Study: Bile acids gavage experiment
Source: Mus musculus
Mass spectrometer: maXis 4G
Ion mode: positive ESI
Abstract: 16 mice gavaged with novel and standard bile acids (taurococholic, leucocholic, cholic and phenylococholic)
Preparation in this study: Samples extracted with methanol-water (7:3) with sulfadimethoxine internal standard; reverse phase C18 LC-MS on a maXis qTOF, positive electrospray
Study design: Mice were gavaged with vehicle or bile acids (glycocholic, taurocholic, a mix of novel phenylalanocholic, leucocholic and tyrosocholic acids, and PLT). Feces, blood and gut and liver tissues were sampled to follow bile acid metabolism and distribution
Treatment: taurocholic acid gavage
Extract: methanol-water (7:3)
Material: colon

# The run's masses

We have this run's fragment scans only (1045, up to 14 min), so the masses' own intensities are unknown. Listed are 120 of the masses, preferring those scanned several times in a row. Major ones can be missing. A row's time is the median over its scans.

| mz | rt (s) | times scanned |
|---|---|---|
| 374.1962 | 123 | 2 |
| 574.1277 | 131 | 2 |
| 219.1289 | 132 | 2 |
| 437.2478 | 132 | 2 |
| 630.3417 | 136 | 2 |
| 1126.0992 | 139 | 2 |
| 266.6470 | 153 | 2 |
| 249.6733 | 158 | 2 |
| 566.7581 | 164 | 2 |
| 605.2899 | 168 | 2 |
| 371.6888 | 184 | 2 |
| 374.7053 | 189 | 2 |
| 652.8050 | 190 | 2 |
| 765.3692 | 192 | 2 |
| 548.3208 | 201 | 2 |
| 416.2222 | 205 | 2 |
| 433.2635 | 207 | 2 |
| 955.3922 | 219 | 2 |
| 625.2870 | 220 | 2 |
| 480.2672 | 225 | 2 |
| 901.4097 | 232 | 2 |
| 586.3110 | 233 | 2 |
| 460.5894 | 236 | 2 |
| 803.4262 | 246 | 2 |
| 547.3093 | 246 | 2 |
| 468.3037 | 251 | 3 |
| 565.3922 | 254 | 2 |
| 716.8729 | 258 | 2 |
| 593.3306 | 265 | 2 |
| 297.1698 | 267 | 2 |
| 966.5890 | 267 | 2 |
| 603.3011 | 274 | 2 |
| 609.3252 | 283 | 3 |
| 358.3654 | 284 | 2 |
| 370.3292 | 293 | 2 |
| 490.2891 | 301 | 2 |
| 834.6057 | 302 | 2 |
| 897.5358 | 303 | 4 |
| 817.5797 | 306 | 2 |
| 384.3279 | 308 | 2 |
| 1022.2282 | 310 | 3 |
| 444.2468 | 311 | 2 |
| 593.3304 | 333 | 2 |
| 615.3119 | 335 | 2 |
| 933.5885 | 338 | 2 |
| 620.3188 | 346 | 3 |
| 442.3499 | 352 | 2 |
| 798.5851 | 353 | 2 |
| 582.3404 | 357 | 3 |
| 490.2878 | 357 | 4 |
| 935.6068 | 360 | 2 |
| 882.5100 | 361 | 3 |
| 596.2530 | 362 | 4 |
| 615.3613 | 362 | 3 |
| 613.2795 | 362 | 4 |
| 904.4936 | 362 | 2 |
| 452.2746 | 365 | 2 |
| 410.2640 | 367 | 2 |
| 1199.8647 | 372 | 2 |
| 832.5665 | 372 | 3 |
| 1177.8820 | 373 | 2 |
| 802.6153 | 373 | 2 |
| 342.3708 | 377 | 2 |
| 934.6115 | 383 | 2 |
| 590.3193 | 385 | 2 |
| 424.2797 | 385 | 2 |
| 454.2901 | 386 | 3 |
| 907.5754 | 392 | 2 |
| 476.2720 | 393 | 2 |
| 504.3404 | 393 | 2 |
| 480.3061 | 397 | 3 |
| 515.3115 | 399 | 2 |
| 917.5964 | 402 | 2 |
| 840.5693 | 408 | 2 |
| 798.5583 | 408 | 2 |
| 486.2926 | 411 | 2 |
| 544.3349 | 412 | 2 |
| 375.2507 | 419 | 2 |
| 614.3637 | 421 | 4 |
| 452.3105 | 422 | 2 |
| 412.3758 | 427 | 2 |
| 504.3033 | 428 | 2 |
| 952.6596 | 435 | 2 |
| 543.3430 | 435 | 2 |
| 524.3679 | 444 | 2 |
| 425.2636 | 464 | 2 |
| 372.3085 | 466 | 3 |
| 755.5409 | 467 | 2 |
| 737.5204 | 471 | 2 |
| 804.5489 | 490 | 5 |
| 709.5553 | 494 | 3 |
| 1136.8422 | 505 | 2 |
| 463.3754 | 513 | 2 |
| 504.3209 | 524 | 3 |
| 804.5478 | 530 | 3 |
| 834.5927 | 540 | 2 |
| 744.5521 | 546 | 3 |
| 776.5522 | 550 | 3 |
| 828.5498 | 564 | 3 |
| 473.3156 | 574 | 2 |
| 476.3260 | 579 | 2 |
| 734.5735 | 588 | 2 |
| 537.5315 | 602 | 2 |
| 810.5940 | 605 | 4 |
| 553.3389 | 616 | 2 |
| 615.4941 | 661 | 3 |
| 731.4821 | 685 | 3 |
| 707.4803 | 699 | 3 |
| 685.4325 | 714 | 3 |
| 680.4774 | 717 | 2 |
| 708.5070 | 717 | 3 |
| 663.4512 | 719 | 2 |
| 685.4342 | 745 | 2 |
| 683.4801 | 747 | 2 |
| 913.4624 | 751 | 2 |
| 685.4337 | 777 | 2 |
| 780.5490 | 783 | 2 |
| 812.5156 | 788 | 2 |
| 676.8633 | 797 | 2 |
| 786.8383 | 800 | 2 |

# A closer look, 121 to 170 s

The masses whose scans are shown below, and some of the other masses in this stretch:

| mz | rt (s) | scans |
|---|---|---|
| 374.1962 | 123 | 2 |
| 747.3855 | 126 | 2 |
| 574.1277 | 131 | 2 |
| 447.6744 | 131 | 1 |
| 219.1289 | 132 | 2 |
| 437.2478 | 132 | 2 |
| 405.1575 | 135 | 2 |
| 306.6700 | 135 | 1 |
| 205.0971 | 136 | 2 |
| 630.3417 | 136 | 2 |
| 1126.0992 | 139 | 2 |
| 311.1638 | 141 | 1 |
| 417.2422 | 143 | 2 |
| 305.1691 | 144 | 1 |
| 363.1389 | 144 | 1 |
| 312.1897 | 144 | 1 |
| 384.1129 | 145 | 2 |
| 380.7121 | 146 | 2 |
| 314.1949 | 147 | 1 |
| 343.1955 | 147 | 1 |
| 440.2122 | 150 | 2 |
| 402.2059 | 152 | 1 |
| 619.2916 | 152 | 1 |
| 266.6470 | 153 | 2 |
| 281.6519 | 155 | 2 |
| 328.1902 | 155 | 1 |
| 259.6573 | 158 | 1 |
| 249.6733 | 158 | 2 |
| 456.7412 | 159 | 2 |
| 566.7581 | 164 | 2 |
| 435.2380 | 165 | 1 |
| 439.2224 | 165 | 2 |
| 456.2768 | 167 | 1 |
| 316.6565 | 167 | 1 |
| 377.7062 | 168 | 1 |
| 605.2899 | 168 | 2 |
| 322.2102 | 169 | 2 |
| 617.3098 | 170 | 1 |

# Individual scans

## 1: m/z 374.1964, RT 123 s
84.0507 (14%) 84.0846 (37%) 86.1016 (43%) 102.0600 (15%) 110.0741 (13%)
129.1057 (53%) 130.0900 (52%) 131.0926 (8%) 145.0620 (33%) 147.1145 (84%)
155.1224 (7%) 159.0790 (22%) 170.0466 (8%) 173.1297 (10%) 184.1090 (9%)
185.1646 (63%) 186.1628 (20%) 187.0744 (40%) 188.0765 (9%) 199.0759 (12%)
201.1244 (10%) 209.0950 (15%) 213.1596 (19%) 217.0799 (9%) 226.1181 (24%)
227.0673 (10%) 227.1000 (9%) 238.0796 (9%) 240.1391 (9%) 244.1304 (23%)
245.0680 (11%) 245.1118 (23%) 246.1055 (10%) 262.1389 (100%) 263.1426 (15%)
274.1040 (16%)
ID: By mass alone: 173.1297 C8H17N2O2+, 145.0620 C5H9N2O3+.

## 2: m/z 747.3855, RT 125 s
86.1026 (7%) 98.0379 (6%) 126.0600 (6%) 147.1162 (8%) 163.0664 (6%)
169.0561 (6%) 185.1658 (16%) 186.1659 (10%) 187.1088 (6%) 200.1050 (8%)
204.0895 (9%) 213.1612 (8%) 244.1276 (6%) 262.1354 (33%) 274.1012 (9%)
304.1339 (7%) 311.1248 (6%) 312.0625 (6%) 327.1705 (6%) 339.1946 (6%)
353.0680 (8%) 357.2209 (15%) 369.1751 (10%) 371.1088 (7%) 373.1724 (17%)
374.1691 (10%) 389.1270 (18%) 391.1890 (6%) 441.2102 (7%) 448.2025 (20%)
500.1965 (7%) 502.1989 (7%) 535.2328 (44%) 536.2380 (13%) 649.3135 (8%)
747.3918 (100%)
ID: C31H55N8O13+; most likely C31H54N8O13 as [M+H]+. No structure assigned. This scan alone may not settle the call.
Chance of each structure for C31H54N8O13 [M+H]+: CC(C)CC(NC(=O)C(N)C(C)C)C(=O)NC(CO)C(=O)NCC(=O)NC(CCC(=O)O)C(=O)NC(CC(=O)O)C(=O)NC(CCCCN)C(=O)O (28%); CCC(C)C(NC(=O)C(N)C(C)C)C(=O)NC(CO)C(=O)NCC(=O)NC(CCC(=O)O)C(=O)NC(CC(=O)O)C(=O)NC(CCCCN)C(=O)O (in silico) (6%); CC(C)CC(NC(=O)C(N)C(C)C)C(=O)NC(CO)C(=O)NC(C)C(=O)NC(CC(=O)O)C(=O)NC(CC(=O)O)C(=O)NC(CCCCN)C(=O)O (3%); none of these (63%)

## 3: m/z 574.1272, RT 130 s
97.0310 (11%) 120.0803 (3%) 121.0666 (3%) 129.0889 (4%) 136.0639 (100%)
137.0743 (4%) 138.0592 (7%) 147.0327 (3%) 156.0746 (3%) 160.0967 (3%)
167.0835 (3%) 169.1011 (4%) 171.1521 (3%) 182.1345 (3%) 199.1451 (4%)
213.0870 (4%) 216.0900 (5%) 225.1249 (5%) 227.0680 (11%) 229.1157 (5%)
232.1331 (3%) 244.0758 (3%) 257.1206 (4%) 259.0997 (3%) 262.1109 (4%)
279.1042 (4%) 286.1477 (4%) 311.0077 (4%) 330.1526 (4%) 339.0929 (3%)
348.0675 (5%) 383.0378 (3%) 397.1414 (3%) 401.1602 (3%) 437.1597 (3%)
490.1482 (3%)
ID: C19H25N7O12P+; most likely C19H24N7O12P as [M+H]+. No structure assigned. This scan alone may not settle the call.
Chance of each structure for C19H24N7O12P [M+H]+: Nc1ncnc2c1ncn2C1OC(CO)C(OP(=O)(O)OCC2OC(n3ccc(=O)[nH]c3=O)C(O)C2O)C1O (19%); Uridylyladenosine, Nc1ncnc2c1ncn2C1OC(COP(=O)(O)OC2C(CO)OC(n3ccc(=O)[nH]c3=O)C2O)C(O)C1O (9%); Nc1ncnc2c1ncn2C1OC(COP(=O)(O)OC2C(O)C(CO)OC2n2ccc(O)nc2=O)C(O)C1O (4%); Nc1ncnc2c1ncn2C1OC(CC(OP(=O)(O)O)C2OC(n3ccc(=O)[nH]c3=O)C(O)C2O)C(O)C1O (3%); Nc1ncnc2c1ncn2C1OC(CC2(n3ccc(=O)[nH]c3=O)OC(COP(=O)(O)O)C(O)C2O)C(O)C1O (3%); none of these (62%)

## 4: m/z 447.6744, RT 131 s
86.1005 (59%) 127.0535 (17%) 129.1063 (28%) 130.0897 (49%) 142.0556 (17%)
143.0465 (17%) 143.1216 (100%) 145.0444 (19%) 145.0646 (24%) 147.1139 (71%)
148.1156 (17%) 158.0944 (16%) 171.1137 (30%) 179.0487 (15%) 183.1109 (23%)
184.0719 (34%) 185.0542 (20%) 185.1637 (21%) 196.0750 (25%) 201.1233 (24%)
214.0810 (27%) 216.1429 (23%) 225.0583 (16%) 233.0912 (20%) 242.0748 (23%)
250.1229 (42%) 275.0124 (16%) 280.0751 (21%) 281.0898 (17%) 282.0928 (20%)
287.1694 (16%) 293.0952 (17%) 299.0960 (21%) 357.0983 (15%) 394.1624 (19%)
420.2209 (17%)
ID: By mass alone: 171.1137 C8H15N2O2+, 147.1139 C6H15N2O2+.

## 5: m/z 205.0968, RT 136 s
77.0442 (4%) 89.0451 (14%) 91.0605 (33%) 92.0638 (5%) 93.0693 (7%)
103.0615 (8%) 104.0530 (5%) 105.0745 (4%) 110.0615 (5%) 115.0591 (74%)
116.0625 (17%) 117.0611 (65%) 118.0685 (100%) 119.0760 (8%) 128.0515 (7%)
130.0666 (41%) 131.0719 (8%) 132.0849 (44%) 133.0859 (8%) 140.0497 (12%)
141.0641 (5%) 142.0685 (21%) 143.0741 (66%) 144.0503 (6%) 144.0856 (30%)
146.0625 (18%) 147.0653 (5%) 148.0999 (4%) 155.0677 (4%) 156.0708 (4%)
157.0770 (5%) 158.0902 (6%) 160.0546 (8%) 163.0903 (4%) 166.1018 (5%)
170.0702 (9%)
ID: Tentative composition C11H13N2O2+. This scan alone may not settle the call. Some main peaks are unassigned, so the spectrum may be mixed.

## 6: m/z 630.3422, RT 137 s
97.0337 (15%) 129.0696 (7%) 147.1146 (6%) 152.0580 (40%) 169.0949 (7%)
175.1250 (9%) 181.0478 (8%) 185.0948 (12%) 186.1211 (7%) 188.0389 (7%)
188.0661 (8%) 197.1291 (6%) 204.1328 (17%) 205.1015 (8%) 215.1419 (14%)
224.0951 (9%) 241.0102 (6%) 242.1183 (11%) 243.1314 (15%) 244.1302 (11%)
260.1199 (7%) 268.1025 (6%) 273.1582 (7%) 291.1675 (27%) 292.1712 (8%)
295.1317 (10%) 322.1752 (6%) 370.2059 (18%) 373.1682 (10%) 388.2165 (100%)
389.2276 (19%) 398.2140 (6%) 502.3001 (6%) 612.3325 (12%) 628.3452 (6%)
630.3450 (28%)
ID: Tentative composition C27H48N7O10+.

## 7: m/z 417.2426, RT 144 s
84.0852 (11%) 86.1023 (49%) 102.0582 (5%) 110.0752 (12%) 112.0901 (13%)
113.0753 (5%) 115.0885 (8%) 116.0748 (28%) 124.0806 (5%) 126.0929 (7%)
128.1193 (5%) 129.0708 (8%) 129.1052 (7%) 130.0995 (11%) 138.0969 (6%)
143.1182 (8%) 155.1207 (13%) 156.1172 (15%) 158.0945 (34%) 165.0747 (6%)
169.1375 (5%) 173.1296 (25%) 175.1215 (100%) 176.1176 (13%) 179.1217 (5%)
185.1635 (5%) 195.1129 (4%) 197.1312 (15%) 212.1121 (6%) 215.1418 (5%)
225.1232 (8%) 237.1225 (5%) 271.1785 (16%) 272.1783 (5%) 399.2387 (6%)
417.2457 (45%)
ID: C17H33N6O6+; most likely C17H32N6O6 as [M+H]+. No structure assigned. This scan alone may not settle the call.
Chance of each structure for C17H32N6O6 [M+H]+: CC(C)CC(NC(=O)CCC(N)C(=O)O)C(=O)NC(CCCN=C(N)N)C(=O)O (16%); glutamylleucylarginine, CC(C)CC(NC(=O)C(N)CCC(=O)O)C(=O)NC(CCCN=C(N)N)C(=O)O (4%); none of these (80%)

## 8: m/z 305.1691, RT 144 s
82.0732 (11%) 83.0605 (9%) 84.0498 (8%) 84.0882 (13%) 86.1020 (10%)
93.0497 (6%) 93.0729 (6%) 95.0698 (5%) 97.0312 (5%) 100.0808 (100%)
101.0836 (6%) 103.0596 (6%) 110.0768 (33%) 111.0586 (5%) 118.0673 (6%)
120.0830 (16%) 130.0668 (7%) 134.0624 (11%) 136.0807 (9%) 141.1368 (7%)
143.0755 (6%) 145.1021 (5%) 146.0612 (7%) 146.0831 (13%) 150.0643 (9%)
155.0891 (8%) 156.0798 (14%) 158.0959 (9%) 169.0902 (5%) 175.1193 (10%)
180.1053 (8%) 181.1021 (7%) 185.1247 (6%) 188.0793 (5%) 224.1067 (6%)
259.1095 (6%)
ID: By mass alone: 145.1021 C11H13+, 83.0605 C4H7N2+.

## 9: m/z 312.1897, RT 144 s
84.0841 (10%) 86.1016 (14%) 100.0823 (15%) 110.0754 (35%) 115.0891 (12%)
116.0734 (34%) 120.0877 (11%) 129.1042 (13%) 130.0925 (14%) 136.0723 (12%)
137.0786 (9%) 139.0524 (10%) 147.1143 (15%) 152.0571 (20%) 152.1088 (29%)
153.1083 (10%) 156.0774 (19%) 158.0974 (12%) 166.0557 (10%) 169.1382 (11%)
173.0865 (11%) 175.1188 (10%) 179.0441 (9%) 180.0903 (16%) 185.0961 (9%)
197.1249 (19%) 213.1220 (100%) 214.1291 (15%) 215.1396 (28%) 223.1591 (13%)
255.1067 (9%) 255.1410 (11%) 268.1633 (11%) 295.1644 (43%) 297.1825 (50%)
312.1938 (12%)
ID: Unassigned.

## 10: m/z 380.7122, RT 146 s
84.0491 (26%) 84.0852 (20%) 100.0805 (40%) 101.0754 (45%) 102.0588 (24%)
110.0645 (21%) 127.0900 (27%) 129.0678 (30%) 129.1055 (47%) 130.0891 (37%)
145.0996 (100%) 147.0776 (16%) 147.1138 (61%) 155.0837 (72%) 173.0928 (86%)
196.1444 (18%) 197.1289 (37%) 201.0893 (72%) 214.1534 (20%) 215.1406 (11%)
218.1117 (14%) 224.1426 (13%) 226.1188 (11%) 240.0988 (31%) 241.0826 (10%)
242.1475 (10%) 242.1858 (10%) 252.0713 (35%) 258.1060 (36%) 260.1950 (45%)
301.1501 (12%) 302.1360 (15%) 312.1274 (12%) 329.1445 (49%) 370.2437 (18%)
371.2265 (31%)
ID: By mass alone: 173.0928 C7H13N2O3+, 147.1138 C6H15N2O2+, 147.0776 C5H11N2O3+.

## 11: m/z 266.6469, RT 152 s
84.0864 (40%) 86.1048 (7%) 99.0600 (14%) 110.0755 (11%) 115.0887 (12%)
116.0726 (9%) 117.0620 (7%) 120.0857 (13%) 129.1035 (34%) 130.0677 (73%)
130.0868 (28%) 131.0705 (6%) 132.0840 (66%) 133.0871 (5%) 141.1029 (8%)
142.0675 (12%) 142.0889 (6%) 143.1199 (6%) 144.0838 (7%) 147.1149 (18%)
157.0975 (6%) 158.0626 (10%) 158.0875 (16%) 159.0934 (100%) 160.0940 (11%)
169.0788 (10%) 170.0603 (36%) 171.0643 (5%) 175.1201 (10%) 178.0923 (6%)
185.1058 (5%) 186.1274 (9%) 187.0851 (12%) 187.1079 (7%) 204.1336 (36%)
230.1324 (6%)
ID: No annotation.

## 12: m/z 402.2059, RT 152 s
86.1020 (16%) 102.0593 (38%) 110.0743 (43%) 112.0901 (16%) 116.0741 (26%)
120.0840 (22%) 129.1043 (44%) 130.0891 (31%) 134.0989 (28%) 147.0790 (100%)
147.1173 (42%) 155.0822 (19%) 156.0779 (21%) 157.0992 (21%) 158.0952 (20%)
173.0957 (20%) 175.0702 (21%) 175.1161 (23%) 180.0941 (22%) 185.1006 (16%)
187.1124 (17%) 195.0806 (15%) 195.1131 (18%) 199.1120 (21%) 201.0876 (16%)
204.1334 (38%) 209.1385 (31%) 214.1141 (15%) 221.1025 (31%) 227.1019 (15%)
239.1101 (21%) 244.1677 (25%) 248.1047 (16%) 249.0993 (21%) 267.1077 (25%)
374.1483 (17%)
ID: By mass alone: 156.0779 C6H10N3O2+, 155.0822 C7H11N2O2+, 147.1173 C11H15+.

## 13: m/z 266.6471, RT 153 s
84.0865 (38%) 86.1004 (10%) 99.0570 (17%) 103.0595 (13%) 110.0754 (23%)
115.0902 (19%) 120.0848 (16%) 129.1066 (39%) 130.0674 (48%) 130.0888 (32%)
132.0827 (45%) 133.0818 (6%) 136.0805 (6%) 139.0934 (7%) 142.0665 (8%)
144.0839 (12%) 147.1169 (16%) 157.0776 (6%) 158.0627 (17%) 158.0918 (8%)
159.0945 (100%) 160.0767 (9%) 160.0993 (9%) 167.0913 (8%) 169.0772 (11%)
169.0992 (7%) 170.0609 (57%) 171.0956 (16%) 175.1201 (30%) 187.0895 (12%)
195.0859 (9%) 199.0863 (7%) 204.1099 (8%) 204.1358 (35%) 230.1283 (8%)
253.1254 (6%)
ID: No annotation.

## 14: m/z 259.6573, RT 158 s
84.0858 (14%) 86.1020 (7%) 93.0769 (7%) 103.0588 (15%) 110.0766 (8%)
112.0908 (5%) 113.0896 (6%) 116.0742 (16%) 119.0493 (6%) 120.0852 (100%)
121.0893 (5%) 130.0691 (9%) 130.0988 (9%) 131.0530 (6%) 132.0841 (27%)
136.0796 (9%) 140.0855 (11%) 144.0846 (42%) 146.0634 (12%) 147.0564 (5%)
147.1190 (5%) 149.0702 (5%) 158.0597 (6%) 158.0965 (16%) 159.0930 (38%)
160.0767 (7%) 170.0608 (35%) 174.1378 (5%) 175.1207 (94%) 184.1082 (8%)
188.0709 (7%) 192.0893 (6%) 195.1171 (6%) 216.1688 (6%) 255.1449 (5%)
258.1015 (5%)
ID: No confident match or formula.

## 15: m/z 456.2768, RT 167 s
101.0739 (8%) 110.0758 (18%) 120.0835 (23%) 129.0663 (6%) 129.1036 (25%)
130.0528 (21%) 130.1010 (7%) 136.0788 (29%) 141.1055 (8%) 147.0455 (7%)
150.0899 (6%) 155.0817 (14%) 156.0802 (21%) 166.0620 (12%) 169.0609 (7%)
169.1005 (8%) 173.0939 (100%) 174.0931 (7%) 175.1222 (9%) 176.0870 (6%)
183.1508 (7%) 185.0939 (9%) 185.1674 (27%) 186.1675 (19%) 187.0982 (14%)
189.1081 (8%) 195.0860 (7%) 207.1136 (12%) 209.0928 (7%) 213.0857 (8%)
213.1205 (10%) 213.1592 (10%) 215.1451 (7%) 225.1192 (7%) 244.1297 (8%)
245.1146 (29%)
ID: By mass alone: 129.0663 C5H9N2O2+.

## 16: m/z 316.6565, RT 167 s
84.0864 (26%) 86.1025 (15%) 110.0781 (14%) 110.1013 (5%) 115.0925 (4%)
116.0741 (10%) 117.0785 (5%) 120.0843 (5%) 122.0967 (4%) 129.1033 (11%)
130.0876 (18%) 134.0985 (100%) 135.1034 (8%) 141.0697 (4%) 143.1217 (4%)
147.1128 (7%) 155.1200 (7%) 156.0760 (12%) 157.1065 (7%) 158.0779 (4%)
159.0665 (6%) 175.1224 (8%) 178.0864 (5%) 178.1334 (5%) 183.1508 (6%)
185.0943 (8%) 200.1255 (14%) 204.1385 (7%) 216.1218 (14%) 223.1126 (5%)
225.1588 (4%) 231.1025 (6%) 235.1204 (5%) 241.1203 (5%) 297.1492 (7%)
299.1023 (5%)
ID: Unknown.

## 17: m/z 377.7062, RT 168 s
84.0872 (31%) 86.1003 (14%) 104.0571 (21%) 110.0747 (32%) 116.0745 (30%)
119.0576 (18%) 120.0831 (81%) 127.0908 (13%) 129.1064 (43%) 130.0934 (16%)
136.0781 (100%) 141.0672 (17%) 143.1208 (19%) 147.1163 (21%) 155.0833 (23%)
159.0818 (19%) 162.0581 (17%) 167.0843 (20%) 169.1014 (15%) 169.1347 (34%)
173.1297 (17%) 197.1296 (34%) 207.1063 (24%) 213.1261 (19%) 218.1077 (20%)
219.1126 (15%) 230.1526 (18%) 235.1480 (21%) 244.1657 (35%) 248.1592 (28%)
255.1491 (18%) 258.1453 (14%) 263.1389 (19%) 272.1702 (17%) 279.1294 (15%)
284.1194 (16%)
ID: By mass alone: 173.1297 C8H17N2O2+, 169.1347 C9H17N2O+.

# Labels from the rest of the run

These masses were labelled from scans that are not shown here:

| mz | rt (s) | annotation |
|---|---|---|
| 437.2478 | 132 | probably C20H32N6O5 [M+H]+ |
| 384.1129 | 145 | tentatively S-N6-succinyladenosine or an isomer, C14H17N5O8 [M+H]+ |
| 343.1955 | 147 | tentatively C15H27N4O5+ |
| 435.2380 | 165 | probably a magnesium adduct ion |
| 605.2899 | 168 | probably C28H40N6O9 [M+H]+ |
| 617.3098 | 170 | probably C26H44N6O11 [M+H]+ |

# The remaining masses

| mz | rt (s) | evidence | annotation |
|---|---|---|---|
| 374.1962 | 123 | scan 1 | not assigned |
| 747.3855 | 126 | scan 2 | probably C31H54N8O13 [M+H]+ |
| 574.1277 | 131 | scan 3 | probably C19H24N7O12P [M+H]+ |
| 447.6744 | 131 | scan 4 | not assigned |
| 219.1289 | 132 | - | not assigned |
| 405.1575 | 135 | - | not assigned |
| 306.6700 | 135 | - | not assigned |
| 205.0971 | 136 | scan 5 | tentatively C11H13N2O2+ (the spectrum may be mixed) |
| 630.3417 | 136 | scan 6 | tentatively C27H48N7O10+ |
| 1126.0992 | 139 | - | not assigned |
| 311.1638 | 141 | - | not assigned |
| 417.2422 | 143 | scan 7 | probably C17H32N6O6 [M+H]+ |
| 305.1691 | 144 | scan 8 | not assigned |
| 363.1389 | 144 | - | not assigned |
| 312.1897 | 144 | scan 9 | not assigned |
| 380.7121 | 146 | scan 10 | not assigned |
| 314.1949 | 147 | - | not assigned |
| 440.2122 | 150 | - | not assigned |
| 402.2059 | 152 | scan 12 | not assigned |
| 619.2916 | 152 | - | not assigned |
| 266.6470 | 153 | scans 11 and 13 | not assigned |
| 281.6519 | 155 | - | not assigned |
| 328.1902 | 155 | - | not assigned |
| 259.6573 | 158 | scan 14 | not assigned |
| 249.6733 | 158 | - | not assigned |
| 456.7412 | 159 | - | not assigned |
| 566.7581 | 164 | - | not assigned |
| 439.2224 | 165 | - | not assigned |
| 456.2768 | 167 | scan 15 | not assigned |
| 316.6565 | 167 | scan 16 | not assigned |
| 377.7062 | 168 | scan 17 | not assigned |
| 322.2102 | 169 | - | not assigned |